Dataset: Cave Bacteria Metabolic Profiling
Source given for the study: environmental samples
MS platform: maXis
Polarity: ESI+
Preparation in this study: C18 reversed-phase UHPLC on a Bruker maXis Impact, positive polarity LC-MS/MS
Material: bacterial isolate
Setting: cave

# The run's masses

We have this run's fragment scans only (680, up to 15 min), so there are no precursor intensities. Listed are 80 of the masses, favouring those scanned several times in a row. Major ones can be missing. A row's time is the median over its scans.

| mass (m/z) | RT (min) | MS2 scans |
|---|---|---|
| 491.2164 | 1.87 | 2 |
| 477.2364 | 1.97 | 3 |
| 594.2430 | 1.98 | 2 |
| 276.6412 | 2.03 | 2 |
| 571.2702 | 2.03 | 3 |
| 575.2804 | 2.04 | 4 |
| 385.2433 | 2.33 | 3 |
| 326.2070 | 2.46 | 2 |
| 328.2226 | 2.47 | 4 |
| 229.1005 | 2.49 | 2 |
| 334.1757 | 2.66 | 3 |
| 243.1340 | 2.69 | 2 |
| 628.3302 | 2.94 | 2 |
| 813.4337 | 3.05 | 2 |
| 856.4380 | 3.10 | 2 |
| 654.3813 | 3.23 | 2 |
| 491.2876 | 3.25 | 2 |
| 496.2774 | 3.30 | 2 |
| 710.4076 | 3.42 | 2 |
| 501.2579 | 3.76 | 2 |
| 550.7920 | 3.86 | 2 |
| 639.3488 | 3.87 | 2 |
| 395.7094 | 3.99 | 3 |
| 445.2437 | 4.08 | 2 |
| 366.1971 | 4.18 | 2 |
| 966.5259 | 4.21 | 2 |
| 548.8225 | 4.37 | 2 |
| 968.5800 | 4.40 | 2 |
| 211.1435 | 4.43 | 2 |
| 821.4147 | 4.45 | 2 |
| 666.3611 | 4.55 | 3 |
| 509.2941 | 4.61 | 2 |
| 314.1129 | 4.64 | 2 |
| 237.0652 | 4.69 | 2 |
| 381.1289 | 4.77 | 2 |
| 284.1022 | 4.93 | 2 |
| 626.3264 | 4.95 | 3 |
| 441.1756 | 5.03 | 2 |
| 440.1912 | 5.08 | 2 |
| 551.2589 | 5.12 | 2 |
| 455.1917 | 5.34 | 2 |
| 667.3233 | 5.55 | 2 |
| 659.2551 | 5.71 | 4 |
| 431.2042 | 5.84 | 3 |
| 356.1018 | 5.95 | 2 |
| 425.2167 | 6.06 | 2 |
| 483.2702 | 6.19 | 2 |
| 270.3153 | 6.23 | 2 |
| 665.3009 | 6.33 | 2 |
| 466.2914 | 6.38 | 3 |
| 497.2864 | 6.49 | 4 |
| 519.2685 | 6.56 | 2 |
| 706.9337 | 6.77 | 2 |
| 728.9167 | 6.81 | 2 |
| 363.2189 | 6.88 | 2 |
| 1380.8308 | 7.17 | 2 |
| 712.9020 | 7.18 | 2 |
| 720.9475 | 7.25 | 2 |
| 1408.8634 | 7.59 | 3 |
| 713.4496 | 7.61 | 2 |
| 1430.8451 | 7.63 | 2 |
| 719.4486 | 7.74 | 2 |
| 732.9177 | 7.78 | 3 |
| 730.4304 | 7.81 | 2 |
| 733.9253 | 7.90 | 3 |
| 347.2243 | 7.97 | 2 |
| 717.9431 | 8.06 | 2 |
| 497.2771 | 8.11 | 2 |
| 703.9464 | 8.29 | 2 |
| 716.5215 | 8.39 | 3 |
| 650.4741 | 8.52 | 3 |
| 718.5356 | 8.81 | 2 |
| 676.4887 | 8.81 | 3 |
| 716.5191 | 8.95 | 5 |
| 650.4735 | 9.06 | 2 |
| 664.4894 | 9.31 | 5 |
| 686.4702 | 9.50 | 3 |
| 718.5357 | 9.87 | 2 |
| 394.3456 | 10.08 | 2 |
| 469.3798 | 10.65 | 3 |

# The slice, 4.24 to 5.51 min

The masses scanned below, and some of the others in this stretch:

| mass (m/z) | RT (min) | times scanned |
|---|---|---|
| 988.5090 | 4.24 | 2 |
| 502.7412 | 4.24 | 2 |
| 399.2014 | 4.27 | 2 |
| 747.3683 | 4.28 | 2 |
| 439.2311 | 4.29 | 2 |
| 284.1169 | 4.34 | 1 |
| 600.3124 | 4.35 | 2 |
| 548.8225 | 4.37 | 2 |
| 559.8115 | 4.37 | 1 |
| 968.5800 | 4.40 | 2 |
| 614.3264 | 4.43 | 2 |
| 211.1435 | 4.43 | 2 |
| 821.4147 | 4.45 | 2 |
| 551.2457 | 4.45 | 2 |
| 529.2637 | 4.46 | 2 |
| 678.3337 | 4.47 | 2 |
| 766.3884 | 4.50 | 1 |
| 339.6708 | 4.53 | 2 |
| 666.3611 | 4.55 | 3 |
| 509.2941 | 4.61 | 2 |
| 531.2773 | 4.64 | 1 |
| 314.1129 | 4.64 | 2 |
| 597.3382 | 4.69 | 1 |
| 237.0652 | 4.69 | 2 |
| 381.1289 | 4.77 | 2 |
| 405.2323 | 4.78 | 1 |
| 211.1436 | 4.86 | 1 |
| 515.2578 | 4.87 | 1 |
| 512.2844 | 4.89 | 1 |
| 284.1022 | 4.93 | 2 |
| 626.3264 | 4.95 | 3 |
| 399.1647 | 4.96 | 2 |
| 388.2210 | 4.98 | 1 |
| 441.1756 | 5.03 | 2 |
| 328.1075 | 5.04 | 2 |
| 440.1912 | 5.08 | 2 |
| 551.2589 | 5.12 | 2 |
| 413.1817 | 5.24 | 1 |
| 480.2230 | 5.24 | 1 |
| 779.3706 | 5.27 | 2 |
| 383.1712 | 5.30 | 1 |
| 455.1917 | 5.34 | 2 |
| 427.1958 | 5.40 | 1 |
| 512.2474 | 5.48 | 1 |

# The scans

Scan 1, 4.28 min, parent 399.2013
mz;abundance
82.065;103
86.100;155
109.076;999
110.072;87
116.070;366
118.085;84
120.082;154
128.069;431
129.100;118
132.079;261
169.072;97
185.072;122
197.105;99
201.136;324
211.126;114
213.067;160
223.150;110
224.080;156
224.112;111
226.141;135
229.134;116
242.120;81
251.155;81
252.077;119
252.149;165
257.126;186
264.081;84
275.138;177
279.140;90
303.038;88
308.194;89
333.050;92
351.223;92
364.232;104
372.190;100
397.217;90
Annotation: Losses from the precursor: HCN to 372.190. By mass alone: 118.085 C5H12NO2+, 116.070 C5H10NO2+. No formula scored well. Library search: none.

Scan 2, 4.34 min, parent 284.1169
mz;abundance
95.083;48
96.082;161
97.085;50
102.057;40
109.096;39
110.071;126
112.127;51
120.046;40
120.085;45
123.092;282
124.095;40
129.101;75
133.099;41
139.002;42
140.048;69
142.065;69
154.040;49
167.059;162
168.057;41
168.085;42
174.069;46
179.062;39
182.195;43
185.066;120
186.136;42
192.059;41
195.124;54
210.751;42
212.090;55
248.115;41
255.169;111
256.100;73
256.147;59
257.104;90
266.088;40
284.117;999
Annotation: Losses from the precursor: HCN to 257.104. By mass alone: 102.057 C4H8NO2+, 96.082 C6H10N+. No formula scored well. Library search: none.

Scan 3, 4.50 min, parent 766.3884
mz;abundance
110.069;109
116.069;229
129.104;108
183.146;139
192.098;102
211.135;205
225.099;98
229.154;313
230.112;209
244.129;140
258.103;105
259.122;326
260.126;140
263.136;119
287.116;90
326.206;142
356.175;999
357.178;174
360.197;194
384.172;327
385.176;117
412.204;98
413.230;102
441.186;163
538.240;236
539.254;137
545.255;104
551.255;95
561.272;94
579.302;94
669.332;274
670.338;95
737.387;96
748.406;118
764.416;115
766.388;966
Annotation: By mass alone: 129.104 C6H13N2O+, 116.069 C5H10NO2+. No formula scored well. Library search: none.

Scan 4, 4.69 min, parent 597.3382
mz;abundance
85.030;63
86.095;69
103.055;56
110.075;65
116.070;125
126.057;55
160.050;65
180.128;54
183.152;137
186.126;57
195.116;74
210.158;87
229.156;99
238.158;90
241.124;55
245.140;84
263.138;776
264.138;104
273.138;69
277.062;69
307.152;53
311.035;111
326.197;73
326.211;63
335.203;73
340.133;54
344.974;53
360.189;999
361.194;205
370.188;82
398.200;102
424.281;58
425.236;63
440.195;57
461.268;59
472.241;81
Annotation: By mass alone: 116.070 C5H10NO2+, 86.095 C5H12N+, 85.030 C4H5O2+. Candidate ion formulas, none certain: C30H49N2O10+, score 0.09. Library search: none.

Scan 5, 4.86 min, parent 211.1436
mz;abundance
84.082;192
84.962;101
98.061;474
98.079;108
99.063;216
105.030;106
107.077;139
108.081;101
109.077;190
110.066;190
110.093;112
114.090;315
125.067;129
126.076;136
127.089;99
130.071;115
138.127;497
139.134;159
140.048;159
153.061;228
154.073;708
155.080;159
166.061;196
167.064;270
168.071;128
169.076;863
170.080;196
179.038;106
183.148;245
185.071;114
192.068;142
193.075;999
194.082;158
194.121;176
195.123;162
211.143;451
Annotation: Losses from the precursor: CO to 183.148, C4H8 to 155.080. Peaks explained: 183.148 C10H19N2O+, 138.127 C9H16N+, 114.090 C6H12NO+, 98.061 C5H8NO+. Best ion formula, uncertain: C11H19N2O2+. Some main peaks are unassigned, so the spectrum may be mixed.

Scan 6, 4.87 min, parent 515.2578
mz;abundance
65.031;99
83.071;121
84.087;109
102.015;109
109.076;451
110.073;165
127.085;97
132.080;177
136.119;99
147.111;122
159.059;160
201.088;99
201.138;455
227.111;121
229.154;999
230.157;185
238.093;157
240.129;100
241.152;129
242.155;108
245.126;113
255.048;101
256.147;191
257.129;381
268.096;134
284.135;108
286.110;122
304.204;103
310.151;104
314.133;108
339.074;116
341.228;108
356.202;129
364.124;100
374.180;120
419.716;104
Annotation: By mass alone: 147.111 C6H15N2O2+. Candidate ion formulas, none certain: C28H39N2O5S+, score 0.08. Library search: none.

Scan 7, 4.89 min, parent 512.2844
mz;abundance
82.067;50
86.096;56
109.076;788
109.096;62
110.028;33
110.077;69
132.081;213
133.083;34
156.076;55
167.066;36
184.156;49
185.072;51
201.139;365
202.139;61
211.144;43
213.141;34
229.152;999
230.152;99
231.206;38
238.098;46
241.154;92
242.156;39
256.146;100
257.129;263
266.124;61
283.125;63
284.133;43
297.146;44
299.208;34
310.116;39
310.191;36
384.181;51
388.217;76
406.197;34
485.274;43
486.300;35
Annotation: C27H38N5O5+; most likely C27H37N5O5 as [M+H]+. No structure assigned. A better scan would help confirm this.

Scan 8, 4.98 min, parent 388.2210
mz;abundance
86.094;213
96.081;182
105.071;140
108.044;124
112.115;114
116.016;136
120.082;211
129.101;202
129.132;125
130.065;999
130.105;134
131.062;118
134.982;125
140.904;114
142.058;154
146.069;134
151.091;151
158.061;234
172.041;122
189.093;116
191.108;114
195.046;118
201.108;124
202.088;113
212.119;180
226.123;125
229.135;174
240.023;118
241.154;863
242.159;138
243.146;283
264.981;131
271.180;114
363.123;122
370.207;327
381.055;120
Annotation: Best ion formula, uncertain: C21H30N3O4+. A better scan would help confirm this.

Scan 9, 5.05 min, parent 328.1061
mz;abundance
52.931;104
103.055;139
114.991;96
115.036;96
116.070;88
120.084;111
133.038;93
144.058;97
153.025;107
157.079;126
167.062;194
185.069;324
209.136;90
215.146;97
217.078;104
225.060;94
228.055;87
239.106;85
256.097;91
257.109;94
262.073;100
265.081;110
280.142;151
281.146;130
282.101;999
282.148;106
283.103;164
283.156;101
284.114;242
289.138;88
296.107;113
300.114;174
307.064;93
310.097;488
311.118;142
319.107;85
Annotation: Losses from the precursor: H2O to 310.097, CO to 300.114, CH2O2 to 282.101. C20H14N3O2+; most likely C20H13N3O2 as [M+H]+. No structure assigned. A better scan would help confirm this.
Structure candidates for C20H13N3O2 [M+H]+, most likely first: Bisindolylmaleimide, O=C1N=C(O)C(c2c[nH]c3ccccc23)=C1c1c[nH]c2ccccc12, p=33% | something else, p=67%

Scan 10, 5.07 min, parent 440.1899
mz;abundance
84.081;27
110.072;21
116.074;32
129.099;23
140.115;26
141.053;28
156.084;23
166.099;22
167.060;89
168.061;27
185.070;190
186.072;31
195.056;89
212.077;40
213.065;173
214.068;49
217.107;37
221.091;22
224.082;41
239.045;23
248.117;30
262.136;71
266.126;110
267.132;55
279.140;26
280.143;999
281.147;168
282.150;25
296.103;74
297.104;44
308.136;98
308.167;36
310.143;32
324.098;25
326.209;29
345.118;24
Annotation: Peaks explained: 213.065 C12H9N2O2+, 195.056 C12H7N2O+, 167.060 C11H7N2+. C22H26N5O5+; most likely C22H25N5O5 as [M+H]+. No structure assigned.
Structure candidates for C22H25N5O5 [M+H]+, most likely first: CC(C)CC(NC(=O)c1cc2c(cn1)[nH]c1ccccc12)C(=O)NC(CC(N)=O)C(=O)O (in silico), p=18% | something else, p=82%

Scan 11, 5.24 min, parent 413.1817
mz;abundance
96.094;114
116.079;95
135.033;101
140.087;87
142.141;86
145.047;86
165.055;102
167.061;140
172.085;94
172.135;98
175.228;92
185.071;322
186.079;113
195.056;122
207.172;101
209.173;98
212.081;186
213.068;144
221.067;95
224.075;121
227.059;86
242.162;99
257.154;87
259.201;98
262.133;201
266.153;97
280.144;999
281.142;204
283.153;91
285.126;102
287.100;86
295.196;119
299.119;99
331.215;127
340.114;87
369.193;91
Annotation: Losses from the precursor: C5H8O4 to 281.142. C21H25N4O5+; most likely C21H24N4O5 as [M+H]+. No structure assigned. A better scan would help confirm this.

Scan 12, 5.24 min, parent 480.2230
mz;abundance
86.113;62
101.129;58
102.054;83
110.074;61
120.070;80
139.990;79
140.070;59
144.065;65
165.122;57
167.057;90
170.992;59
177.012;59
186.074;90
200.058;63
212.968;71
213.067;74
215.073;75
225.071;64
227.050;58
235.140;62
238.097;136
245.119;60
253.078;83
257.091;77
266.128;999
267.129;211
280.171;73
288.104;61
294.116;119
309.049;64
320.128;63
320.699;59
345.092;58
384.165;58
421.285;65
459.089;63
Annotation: By mass alone: 165.122 C6H17N2O3+, 102.054 C4H8NO2+. No formula scored well. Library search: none.

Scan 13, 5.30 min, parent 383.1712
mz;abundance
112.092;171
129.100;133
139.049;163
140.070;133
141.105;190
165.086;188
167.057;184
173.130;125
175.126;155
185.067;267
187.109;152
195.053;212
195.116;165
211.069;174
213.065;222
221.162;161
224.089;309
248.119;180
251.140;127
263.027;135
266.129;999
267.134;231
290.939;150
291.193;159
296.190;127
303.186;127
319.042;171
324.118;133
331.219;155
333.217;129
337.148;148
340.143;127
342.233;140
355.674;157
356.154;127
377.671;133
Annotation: Tentatively CC(NC(=O)C(NC(=O)c1cc2c(cn1)[nH]c1ccccc12)C(C)C)C(=O)O or a related isomer (C20H22N4O4, [M+H]+). Likely class: Carboxylic acids and derivatives. A better scan would help confirm this.

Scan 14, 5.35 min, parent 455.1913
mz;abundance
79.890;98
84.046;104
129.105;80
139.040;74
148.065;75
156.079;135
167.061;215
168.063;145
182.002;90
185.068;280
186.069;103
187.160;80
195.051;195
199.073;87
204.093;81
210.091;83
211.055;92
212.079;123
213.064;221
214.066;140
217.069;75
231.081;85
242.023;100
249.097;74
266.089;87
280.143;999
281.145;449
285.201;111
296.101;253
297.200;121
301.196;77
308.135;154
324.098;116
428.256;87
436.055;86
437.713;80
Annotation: By mass alone: 84.046 C4H6NO+. No formula scored well. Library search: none.

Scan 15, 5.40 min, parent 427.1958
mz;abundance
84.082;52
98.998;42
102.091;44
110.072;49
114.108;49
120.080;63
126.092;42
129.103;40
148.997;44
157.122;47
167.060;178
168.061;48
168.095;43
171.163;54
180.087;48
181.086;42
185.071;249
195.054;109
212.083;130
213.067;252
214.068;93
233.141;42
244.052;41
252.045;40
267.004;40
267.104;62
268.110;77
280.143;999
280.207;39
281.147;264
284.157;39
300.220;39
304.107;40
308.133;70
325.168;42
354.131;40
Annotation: C22H27N4O5+; most likely C22H26N4O5 as [M+H]+. No structure assigned. Likely class: Carboxylic acids and derivatives.

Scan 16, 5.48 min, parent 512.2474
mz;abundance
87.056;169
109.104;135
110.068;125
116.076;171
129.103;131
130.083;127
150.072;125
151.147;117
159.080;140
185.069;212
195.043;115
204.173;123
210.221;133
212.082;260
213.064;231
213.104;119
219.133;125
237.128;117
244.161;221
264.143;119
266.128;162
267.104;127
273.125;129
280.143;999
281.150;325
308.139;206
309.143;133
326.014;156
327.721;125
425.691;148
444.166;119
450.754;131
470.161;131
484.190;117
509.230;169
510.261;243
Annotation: By mass alone: 87.056 C3H7N2O+. No formula scored well. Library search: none.

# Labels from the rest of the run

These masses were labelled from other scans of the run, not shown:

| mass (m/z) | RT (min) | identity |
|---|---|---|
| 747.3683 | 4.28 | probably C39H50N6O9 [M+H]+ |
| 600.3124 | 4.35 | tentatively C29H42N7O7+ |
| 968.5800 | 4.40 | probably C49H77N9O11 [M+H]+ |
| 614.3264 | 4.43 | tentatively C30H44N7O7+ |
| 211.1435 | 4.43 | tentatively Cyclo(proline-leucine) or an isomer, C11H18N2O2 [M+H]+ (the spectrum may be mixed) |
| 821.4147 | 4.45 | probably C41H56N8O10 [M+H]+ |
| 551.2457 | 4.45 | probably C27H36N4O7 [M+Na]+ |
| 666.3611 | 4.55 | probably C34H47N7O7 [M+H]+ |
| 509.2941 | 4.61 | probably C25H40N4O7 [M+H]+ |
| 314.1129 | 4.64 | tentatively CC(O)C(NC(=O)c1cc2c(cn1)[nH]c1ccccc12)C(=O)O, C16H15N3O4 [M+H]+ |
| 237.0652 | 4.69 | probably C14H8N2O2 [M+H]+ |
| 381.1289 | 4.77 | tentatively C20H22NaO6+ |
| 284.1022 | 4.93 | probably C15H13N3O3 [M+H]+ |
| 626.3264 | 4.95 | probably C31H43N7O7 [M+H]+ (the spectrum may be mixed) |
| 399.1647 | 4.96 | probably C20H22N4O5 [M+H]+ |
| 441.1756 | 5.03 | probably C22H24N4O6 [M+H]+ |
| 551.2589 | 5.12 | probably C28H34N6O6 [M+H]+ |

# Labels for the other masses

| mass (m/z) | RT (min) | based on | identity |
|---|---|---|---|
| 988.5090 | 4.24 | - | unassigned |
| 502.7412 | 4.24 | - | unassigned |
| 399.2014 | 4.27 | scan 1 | unassigned |
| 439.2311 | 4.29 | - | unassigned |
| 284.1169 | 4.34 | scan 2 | unassigned |
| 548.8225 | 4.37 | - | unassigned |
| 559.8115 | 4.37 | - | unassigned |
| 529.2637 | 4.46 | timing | probably [M+H]+ of the molecule that gives 551.2457 (C27H36N4O7) |
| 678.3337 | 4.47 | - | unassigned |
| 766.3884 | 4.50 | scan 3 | unassigned |
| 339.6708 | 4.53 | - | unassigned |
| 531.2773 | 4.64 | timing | probably [M+Na]+ of the molecule that gives 509.2941 (C25H40N4O7) |
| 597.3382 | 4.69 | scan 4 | unassigned |
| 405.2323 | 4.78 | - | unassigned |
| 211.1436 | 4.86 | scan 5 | tentatively C11H19N2O2+ (the spectrum may be mixed) |
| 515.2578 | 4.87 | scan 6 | unassigned |
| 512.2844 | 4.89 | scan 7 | probably C27H37N5O5 [M+H]+ |
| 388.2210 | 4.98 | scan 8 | tentatively C21H30N3O4+ |
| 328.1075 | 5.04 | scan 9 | probably C20H13N3O2 [M+H]+ |
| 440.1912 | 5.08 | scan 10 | probably C22H25N5O5 [M+H]+ |
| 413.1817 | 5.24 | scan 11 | probably C21H24N4O5 [M+H]+ |
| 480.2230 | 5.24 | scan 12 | unassigned |
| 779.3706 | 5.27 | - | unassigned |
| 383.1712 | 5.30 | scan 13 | tentatively CC(NC(=O)C(NC(=O)c1cc2c(cn1)[nH]c1ccccc12)C(C)C)C(=O)O or an isomer, C20H22N4O4 [M+H]+ |
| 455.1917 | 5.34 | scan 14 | unassigned |
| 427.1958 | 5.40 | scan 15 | probably C22H26N4O5 [M+H]+ |
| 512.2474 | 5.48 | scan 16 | unassigned |

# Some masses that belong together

- At 4.45 min, 2 masses probably come from one molecule, C27H36N4O7: 551.2457 [M+Na]+ and 529.2637 [M+H]+.
- At 4.61 min, 2 masses probably come from one molecule, C25H40N4O7: 509.2941 [M+H]+ and 531.2773 [M+Na]+.